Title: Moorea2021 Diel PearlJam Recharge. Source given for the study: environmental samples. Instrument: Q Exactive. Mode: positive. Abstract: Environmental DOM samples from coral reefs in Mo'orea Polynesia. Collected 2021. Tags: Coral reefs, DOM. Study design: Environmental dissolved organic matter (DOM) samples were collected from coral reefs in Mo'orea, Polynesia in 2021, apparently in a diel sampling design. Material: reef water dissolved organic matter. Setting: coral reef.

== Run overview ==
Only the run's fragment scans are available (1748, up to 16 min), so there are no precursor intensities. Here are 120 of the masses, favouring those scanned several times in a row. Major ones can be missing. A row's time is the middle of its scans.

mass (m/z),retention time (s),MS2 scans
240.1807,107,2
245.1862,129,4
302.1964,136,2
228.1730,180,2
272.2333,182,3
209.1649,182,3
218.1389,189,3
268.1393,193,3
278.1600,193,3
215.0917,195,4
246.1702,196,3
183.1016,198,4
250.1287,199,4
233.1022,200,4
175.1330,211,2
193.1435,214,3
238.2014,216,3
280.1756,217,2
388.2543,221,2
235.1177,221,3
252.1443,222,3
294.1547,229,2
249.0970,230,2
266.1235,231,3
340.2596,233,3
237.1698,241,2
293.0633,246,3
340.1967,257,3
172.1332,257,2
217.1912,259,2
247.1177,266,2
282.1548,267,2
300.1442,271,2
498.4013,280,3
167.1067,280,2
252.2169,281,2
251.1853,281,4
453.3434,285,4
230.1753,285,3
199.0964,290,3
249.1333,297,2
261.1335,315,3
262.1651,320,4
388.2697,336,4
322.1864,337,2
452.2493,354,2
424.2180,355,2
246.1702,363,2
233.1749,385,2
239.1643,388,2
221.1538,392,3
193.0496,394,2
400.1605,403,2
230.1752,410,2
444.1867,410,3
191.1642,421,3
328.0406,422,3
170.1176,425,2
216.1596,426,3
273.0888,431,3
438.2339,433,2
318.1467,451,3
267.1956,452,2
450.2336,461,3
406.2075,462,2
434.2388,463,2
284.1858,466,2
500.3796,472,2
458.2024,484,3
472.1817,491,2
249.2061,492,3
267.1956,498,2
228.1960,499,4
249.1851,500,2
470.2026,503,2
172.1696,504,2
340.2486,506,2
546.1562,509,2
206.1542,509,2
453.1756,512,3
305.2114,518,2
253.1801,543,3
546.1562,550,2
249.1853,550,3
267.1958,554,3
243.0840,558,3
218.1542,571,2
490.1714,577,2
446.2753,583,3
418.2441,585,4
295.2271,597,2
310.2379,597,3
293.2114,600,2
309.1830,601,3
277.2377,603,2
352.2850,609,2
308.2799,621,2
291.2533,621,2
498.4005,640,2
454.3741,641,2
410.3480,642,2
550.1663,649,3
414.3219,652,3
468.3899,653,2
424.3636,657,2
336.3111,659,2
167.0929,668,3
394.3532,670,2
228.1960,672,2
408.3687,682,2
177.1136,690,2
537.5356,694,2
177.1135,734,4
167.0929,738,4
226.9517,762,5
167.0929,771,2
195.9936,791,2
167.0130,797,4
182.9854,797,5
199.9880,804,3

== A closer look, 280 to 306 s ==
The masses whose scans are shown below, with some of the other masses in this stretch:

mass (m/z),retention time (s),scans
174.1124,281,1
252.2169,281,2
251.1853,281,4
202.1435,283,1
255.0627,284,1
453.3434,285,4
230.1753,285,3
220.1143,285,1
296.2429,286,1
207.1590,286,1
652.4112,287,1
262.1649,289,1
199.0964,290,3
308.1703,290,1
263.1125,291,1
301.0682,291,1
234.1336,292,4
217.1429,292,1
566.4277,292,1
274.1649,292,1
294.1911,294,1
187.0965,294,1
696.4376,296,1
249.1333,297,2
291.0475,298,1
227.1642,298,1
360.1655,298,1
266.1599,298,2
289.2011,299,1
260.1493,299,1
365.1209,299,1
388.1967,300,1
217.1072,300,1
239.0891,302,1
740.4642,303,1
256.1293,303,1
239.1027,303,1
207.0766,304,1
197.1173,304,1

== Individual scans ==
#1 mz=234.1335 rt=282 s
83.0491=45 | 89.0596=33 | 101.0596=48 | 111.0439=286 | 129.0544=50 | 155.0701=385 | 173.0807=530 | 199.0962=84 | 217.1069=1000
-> Composition C10H20NO5+; not identified further.
Annotated peaks:
- 217.1069 = C10H17O5+ (NH3 lost)
- 199.0962 = C10H15O4+ (H2O + NH3 lost)
- 173.0807 = C8H13O4+ (C2H7NO lost)
- 155.0701 = C8H11O3+
- 129.0544 = C6H9O3+
- 111.0439 = C6H7O2+
- 101.0596 = C5H9O2+
- 83.0491 = C5H7O+

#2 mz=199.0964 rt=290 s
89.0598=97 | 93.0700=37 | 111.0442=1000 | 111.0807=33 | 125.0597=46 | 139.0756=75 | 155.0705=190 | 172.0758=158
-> Composition C10H15O4+; not identified further.
Annotated peaks:
- 155.0705 = C8H11O3+ (C2H4O lost)
- 139.0756 = C8H11O2+ (C2H4O2 lost)
- 125.0597 = C7H9O2+ (C3H6O2 lost)
- 111.0442 = C6H7O2+ (C4H8O2 lost)
- 89.0598 = C4H9O2+

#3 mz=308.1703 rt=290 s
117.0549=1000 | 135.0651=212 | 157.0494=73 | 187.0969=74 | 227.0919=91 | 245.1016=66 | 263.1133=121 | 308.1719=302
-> Ion formula probably C13H26NO7+.
Annotated peaks:
- 308.1719 = precursor
- 263.1133 = C11H19O7+ (C2H7N lost)
- 245.1016 = C11H17O6+
- 227.0919 = C11H15O5+
- 187.0969 = C9H15O4+
- 157.0494 = C7H9O4+
- 135.0651 = C5H11O4+
- 117.0549 = C5H9O3+

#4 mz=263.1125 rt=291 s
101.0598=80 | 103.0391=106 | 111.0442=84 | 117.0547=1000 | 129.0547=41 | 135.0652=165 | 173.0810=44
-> Likely formula C11H18O7 ([M+H]+, ion C11H19O7+).
Annotated peaks:
- 173.0810 = C8H13O4+ (C3H6O3 lost)
- 135.0652 = C5H11O4+
- 129.0547 = C6H9O3+
- 117.0547 = C5H9O3+
- 111.0442 = C6H7O2+
- 103.0391 = C4H7O3+
- 101.0598 = C5H9O2+

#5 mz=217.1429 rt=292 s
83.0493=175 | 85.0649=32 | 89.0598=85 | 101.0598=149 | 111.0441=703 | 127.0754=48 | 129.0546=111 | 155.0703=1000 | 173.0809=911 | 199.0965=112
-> Likely formula C11H20O4 ([M+H]+, ion C11H21O4+).
Annotated peaks:
- 173.0809 = C8H13O4+ (C3H8 lost)
- 155.0703 = C8H11O3+
- 129.0546 = C6H9O3+ (C5H12O lost)
- 127.0754 = C7H11O2+ (C4H10O2 lost)
- 111.0441 = C6H7O2+
- 101.0598 = C5H9O2+
- 89.0598 = C4H9O2+
- 83.0493 = C5H7O+

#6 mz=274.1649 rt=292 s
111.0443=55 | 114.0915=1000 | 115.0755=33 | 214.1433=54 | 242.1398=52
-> Likely formula C13H23NO5 ([M+H]+, ion C13H24NO5+).
Annotated peaks:
- 242.1398 = C12H20NO4+ (CH4O lost)
- 214.1433 = C11H20NO3+ (C2H4O2 lost)
- 114.0915 = C6H12NO+
- 111.0443 = C6H7O2+
Ranked candidates for C13H23NO5 [M+H]+:
- O=C(O)CCCCCNC(=O)CCCCCC(=O)O (in silico) (12%)
- 6-[(6-methoxy-6-oxohexyl)amino]-6-oxohexanoic acid, COC(=O)CCCCCNC(=O)CCCCC(=O)O (8%)
- NCCCCCC(=O)OC(=O)CCCCCC(=O)O (in silico) (3%)
- none of these (77%)

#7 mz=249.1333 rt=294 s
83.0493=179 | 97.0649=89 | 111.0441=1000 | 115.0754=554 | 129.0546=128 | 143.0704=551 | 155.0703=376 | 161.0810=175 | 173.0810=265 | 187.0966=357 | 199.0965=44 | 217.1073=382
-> Composition C11H21O6+; not identified further.
Annotated peaks:
- 217.1073 = C10H17O5+ (CH4O lost)
- 199.0965 = C10H15O4+
- 187.0966 = C9H15O4+ (C2H6O2 lost)
- 173.0810 = C8H13O4+ (C3H8O2 lost)
- 161.0810 = C7H13O4+ (C4H8O2 lost)
- 155.0703 = C8H11O3+
- 143.0704 = C7H11O3+
- 129.0546 = C6H9O3+
- 115.0754 = C6H11O2+
- 111.0441 = C6H7O2+
- 97.0649 = C6H9O+
- 83.0493 = C5H7O+

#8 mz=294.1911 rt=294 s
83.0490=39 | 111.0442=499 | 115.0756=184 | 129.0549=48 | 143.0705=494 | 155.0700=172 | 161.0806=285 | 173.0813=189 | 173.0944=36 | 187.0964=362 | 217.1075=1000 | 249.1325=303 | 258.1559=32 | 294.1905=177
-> Likely formula C13H24O6 ([M+NH4]+, ion C13H28NO6+).
Annotated peaks:
- 294.1905 = precursor
- 217.1075 = C10H17O5+
- 161.0806 = C7H13O4+
- 155.0700 = C8H11O3+
- 143.0705 = C7H11O3+
- 129.0549 = C6H9O3+
- 115.0756 = C6H11O2+
- 111.0442 = C6H7O2+

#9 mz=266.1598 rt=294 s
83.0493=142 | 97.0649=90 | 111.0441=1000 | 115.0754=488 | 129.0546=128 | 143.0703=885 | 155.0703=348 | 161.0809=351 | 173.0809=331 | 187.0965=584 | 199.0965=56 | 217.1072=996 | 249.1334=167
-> Likely formula C11H20O6 ([M+NH4]+, ion C11H24NO6+).
Annotated peaks:
- 249.1334 = C11H21O6+ (NH3 lost)
- 217.1072 = C10H17O5+
- 199.0965 = C10H15O4+
- 187.0965 = C9H15O4+
- 173.0809 = C8H13O4+
- 161.0809 = C7H13O4+
- 155.0703 = C8H11O3+
- 143.0703 = C7H11O3+
- 129.0546 = C6H9O3+
- 115.0754 = C6H11O2+
- 111.0441 = C6H7O2+
- 97.0649 = C6H9O+
- 83.0493 = C5H7O+
Ranked candidates for C11H20O6 [M+NH4]+:
- 6-O-[2-(2-hydroxyethoxy)ethyl] 1-O-methyl hexanedioate, COC(=O)CCCCC(=O)OCCOCCO (in silico) (15%)
- O=C(O)CCCCCC(=O)OCCOCCO (in silico) (3%)
- none of these (82%)

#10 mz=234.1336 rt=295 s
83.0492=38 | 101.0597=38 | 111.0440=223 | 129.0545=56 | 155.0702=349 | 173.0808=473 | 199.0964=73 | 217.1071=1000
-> Composition C10H20NO5+; not identified further.
Annotated peaks:
- 217.1071 = C10H17O5+ (NH3 lost)
- 199.0964 = C10H15O4+ (H2O + NH3 lost)
- 173.0808 = C8H13O4+ (C2H7NO lost)
- 155.0702 = C8H11O3+
- 129.0545 = C6H9O3+
- 111.0440 = C6H7O2+

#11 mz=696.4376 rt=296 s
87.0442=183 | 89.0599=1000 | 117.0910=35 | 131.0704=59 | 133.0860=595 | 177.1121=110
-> Likely HO-PEG15-OH, OCCOCCOCCOCCOCCOCCOCCOCCOCCOCCOCCOCCOCCOCCOCCO (C30H62O16, [M+NH4]+). Class: Organooxygen compounds.
Annotated peaks:
- 177.1121 = C8H17O4+
- 133.0860 = C6H13O3+
- 131.0704 = C6H11O3+
- 89.0599 = C4H9O2+
- 87.0442 = C4H7O2+
Ranked candidates for C30H62O16 [M+NH4]+:
- HO-PEG15-OH, OCCOCCOCCOCCOCCOCCOCCOCCOCCOCCOCCOCCOCCOCCOCCO (89%)
- none of these (11%)

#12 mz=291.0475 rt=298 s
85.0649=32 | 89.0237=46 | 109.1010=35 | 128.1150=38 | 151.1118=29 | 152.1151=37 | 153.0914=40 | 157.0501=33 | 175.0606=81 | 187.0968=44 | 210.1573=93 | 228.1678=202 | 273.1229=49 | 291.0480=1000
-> Low-mass fragments fit 157.0501 C7H9O4+, 89.0237 C3H5O3+, 85.0649 C5H9O+.

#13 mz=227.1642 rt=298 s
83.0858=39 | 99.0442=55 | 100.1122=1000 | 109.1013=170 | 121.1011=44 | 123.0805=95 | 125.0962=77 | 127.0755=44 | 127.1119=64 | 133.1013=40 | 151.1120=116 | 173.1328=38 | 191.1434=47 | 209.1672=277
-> Likely formula C13H22O3 ([M+H]+, ion C13H23O3+). Some main peaks are unassigned, so the spectrum may be mixed.

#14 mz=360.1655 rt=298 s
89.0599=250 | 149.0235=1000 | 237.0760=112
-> Likely formula C16H22O8 ([M+NH4]+, ion C16H26NO8+). Class: Benzene and substituted derivatives.
Annotated peaks:
- 149.0235 = C8H5O3+
- 89.0599 = C4H9O2+
Ranked candidates for C16H22O8 [M+NH4]+:
- bis[2-(2-hydroxyethoxy)ethyl] benzene-1,2-dicarboxylate, O=C(OCCOCCO)c1ccccc1C(=O)OCCOCCO (45%)
- none of these (55%)

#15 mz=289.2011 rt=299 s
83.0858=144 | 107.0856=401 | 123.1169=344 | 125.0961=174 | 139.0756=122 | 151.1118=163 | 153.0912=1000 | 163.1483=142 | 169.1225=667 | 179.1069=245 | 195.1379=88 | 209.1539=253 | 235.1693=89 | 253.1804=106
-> Likely formula C15H28O5 ([M+H]+, ion C15H29O5+).
Annotated peaks:
- 253.1804 = C15H25O3+ (2 H2O lost)
- 235.1693 = C15H23O2+ (3 H2O lost)
- 209.1539 = C13H21O2+
- 195.1379 = C12H19O2+
- 169.1225 = C10H17O2+
- 163.1483 = C12H19+
- 153.0912 = C9H13O2+
- 151.1118 = C10H15O+
- 139.0756 = C8H11O2+
- 125.0961 = C8H13O+
- 123.1169 = C9H15+
- 107.0856 = C8H11+
- 83.0858 = C6H11+

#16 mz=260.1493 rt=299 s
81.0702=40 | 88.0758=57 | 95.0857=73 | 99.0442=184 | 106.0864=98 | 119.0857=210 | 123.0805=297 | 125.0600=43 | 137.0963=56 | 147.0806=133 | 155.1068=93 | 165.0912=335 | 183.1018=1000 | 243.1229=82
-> Composition C12H22NO5+; not identified further.
Annotated peaks:
- 243.1229 = C12H19O5+ (NH3 lost)
- 183.1018 = C10H15O3+ (C2H7NO2 lost)
- 165.0912 = C10H13O2+
- 155.1068 = C9H15O2+
- 147.0806 = C10H11O+
- 137.0963 = C9H13O+
- 125.0600 = C7H9O2+
- 123.0805 = C8H11O+
- 119.0857 = C9H11+
- 99.0442 = C5H7O2+
- 95.0857 = C7H11+

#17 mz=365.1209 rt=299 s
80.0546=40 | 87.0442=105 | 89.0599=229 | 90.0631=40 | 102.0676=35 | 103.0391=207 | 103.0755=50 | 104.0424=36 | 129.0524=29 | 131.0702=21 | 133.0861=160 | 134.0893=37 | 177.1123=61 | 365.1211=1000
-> Appears at about the same time as scan 14, and together they fit one molecule, C16H22O8, as [M+NH4]+ there and [M+Na]+ here. So this ion is probably C16H22NaO8+.
Annotated peaks:
- 365.1211 = precursor
- 177.1123 = C8H17O4+
- 133.0861 = C6H13O3+
- 131.0702 = C6H11O3+
- 129.0524 = C4H10NaO3+
- 103.0755 = C5H11O2+
- 103.0391 = C4H7O3+
- 89.0599 = C4H9O2+
- 87.0442 = C4H7O2+

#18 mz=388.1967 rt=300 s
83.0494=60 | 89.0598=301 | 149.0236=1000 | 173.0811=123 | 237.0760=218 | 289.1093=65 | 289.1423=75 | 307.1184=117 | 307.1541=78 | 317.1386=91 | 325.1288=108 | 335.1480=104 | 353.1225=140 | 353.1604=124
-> Ion formula probably C18H30NO8+.
Annotated peaks:
- 353.1604 = C18H25O7+ (H2O + NH3 lost)
- 335.1480 = C18H23O6+ (2 H2O + NH3 lost)
- 325.1288 = C16H21O7+
- 317.1386 = C18H21O5+
- 307.1541 = C17H23O5+
- 307.1184 = C16H19O6+
- 173.0811 = C8H13O4+
- 149.0236 = C8H5O3+
- 89.0598 = C4H9O2+
- 83.0494 = C5H7O+

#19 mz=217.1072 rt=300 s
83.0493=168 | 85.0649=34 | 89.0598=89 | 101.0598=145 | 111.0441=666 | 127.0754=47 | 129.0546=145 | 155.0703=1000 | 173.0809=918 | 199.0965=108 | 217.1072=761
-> Composition C10H17O5+; not identified further. May be an in-source fragment.
Annotated peaks:
- 217.1072 = precursor
- 199.0965 = C10H15O4+ (H2O lost)
- 173.0809 = C8H13O4+ (C2H4O lost)
- 155.0703 = C8H11O3+ (C2H6O2 lost)
- 129.0546 = C6H9O3+ (C4H8O2 lost)
- 127.0754 = C7H11O2+ (C3H6O3 lost)
- 111.0441 = C6H7O2+
- 101.0598 = C5H9O2+
- 89.0598 = C4H9O2+
- 83.0493 = C5H7O+

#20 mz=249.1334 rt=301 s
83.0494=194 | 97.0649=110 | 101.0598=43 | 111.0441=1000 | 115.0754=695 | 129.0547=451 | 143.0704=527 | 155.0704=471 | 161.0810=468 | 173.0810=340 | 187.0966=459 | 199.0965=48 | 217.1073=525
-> Appears at about the same time as scan 9, and the two masses fit one molecule, C11H20O6, as [M+NH4]+ there and [M+H]+ here. So this ion is probably C11H21O6+.
Annotated peaks:
- 217.1073 = C10H17O5+ (CH4O lost)
- 199.0965 = C10H15O4+
- 187.0966 = C9H15O4+ (C2H6O2 lost)
- 173.0810 = C8H13O4+ (C3H8O2 lost)
- 161.0810 = C7H13O4+ (C4H8O2 lost)
- 155.0704 = C8H11O3+
- 143.0704 = C7H11O3+
- 129.0547 = C6H9O3+
- 115.0754 = C6H11O2+
- 111.0441 = C6H7O2+
- 101.0598 = C5H9O2+
- 97.0649 = C6H9O+
- 83.0494 = C5H7O+

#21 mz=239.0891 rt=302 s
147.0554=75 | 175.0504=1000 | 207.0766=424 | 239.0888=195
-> Composition C10H16NaO5+; not identified further. Another ion of the same compound would help confirm this. Some main peaks are unassigned, so the spectrum may be mixed.

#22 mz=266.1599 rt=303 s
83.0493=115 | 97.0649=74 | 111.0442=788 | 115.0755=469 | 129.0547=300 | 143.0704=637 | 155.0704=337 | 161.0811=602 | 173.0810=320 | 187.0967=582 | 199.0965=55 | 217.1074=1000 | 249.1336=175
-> Likely formula C11H20O6 ([M+NH4]+, ion C11H24NO6+).
Annotated peaks:
- 249.1336 = C11H21O6+ (NH3 lost)
- 217.1074 = C10H17O5+
- 199.0965 = C10H15O4+
- 187.0967 = C9H15O4+
- 173.0810 = C8H13O4+
- 161.0811 = C7H13O4+
- 155.0704 = C8H11O3+
- 143.0704 = C7H11O3+
- 129.0547 = C6H9O3+
- 115.0755 = C6H11O2+
- 111.0442 = C6H7O2+
- 97.0649 = C6H9O+
- 83.0493 = C5H7O+
Ranked candidates for C11H20O6 [M+NH4]+:
- 6-O-[2-(2-hydroxyethoxy)ethyl] 1-O-methyl hexanedioate, COC(=O)CCCCC(=O)OCCOCCO (in silico) (15%)
- O=C(O)CCCCCC(=O)OCCOCCO (in silico) (3%)
- none of these (82%)

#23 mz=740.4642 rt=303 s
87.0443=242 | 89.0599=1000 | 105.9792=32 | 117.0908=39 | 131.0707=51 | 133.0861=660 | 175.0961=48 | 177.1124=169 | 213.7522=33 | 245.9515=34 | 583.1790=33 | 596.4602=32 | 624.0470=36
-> Likely HO-PEG16-OH, OCCOCCOCCOCCOCCOCCOCCOCCOCCOCCOCCOCCOCCOCCOCCOCCO (C32H66O17, [M+NH4]+). Class: Organooxygen compounds.
Annotated peaks:
- 177.1124 = C8H17O4+
- 175.0961 = C8H15O4+
- 133.0861 = C6H13O3+
- 131.0707 = C6H11O3+
- 89.0599 = C4H9O2+
- 87.0443 = C4H7O2+
Ranked candidates for C32H66O17 [M+NH4]+:
- HO-PEG16-OH, OCCOCCOCCOCCOCCOCCOCCOCCOCCOCCOCCOCCOCCOCCOCCOCCO (83%)
- none of these (17%)

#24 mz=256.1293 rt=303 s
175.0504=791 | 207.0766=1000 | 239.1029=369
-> Likely formula C11H14N2O4 ([M+NH4]+, ion C11H18N3O4+). Class: Benzene and substituted derivatives.
Annotated peaks:
- 239.1029 = C11H15N2O4+ (NH3 lost)
- 207.0766 = C10H11N2O3+
- 175.0504 = C9H7N2O2+
Ranked candidates for C11H14N2O4 [M+NH4]+:
- Obtucarbamate A, COC(=O)Nc1ccc(C)c(NC(=O)OC)c1 (21%)
- Obtucarbamate B, COC(=O)Nc1cccc(NC(=O)OC)c1C (4%)
- none of these (75%)

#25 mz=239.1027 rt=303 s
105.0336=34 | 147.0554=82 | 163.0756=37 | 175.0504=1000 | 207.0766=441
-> Appears at about the same time as scan 24, and together they fit one molecule, C11H14N2O4, as [M+NH4]+ there and [M+H]+ here. That would make the ion C11H15N2O4+.
Annotated peaks:
- 207.0766 = C10H11N2O3+ (CH4O lost)
- 175.0504 = C9H7N2O2+
- 147.0554 = C8H7N2O+ (C3H8O3 lost)

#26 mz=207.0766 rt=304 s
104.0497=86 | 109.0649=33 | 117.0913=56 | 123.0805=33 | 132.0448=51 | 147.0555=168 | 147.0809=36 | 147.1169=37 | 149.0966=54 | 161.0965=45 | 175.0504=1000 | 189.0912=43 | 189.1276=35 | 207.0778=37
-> Composition C10H11N2O3+; not identified further. May be an in-source fragment.
Annotated peaks:
- 207.0778 = precursor
- 175.0504 = C9H7N2O2+ (CH4O lost)
- 147.0555 = C8H7N2O+ (C2H4O2 lost)
- 132.0448 = C8H6NO+ (C2H5NO2 lost)
- 104.0497 = C7H6N+

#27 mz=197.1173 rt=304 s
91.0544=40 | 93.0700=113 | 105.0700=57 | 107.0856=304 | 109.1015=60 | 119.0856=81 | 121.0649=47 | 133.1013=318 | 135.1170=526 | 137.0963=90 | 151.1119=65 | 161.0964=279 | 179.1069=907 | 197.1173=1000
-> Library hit: Loliolide; C11H16O3; [M+H]+; C1(O)CC(C)(C)C2=CC(=O)OC2(C)C1. Regioisomers cannot be ruled out by MS2.
Annotated peaks:
- 197.1173 = precursor
- 179.1069 = C11H15O2+ (H2O lost)
- 161.0964 = C11H13O+ (2 H2O lost)
- 151.1119 = C10H15O+ (CH2O2 lost)
- 137.0963 = C9H13O+ (C2H4O2 lost)
- 135.1170 = C10H15+ (CH2O3 lost)
- 133.1013 = C10H13+ (CH2O2 + H2O lost)
- 121.0649 = C8H9O+ (C3H8O2 lost)
- 119.0856 = C9H11+ (C2H6O3 lost)
- 109.1015 = C8H13+ (C3H4O3 lost)
- 107.0856 = C8H11+ (C3H6O3 lost)
- 105.0700 = C8H9+ (C3H8O3 lost)
- 93.0700 = C7H9+
- 91.0544 = C7H7+

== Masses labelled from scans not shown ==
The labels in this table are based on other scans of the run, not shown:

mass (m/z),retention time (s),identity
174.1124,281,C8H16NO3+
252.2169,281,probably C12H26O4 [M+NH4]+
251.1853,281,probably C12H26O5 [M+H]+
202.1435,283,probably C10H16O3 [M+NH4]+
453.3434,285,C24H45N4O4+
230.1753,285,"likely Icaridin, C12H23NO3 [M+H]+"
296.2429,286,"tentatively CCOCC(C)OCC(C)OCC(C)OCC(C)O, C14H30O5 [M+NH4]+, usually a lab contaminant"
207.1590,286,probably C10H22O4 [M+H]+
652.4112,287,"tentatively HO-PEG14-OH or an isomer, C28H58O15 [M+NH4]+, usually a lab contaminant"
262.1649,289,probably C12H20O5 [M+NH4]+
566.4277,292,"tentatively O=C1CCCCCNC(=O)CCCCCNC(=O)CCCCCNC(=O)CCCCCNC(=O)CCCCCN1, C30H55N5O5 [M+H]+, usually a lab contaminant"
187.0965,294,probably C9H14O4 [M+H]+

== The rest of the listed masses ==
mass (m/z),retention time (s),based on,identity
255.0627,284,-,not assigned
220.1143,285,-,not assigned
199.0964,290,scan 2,C10H15O4+
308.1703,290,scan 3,tentatively C13H26NO7+
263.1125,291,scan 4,probably C11H18O7 [M+H]+
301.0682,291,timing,probably [M+K]+ of the molecule that gives 263.1125 (C11H18O7)
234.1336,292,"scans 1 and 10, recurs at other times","C10H20NO5+ (perhaps background, or a peak's tail)"
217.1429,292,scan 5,probably C11H20O4 [M+H]+
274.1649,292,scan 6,probably C13H23NO5 [M+H]+
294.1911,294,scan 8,probably C13H24O6 [M+NH4]+
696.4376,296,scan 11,"likely HO-PEG15-OH, C30H62O16 [M+NH4]+, usually a lab contaminant"
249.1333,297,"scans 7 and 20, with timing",probably [M+H]+ of the molecule that gives 266.1599 (C11H20O6)
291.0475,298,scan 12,not assigned
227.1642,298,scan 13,probably C13H22O3 [M+H]+ (the spectrum may be mixed)
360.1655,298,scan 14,probably C16H22O8 [M+NH4]+
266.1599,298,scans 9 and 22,probably C11H20O6 [M+NH4]+
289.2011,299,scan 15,probably C15H28O5 [M+H]+
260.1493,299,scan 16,C12H22NO5+
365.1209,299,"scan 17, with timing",probably [M+Na]+ of the molecule that gives 360.1655 (C16H22O8)
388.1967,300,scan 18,tentatively C18H30NO8+
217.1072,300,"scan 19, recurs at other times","C10H17O5+ (perhaps background, or a peak's tail)"
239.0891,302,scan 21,probably C10H16NaO5+ (the spectrum may be mixed)
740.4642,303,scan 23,"likely HO-PEG16-OH, C32H66O17 [M+NH4]+, usually a lab contaminant"
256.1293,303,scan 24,probably C11H14N2O4 [M+NH4]+
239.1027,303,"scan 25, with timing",probably [M+H]+ of the molecule that gives 256.1293 (C11H14N2O4)
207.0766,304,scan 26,C10H11N2O3+
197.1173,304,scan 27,"putatively Loliolide, C11H16O3 [M+H]+"

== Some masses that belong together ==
- At 291 s, 2 masses probably come from one molecule, C11H18O7: 263.1125 [M+H]+ and 301.0682 [M+K]+.
- At 298 s, 2 masses probably come from one molecule, C16H22O8: 360.1655 [M+NH4]+ and 365.1209 [M+Na]+.
- At 298 s, 2 masses probably come from one molecule, C11H20O6: 266.1599 [M+NH4]+ and 249.1333 [M+H]+.
- At 303 s, 2 masses probably come from one molecule, C11H14N2O4: 256.1293 [M+NH4]+ and 239.1027 [M+H]+.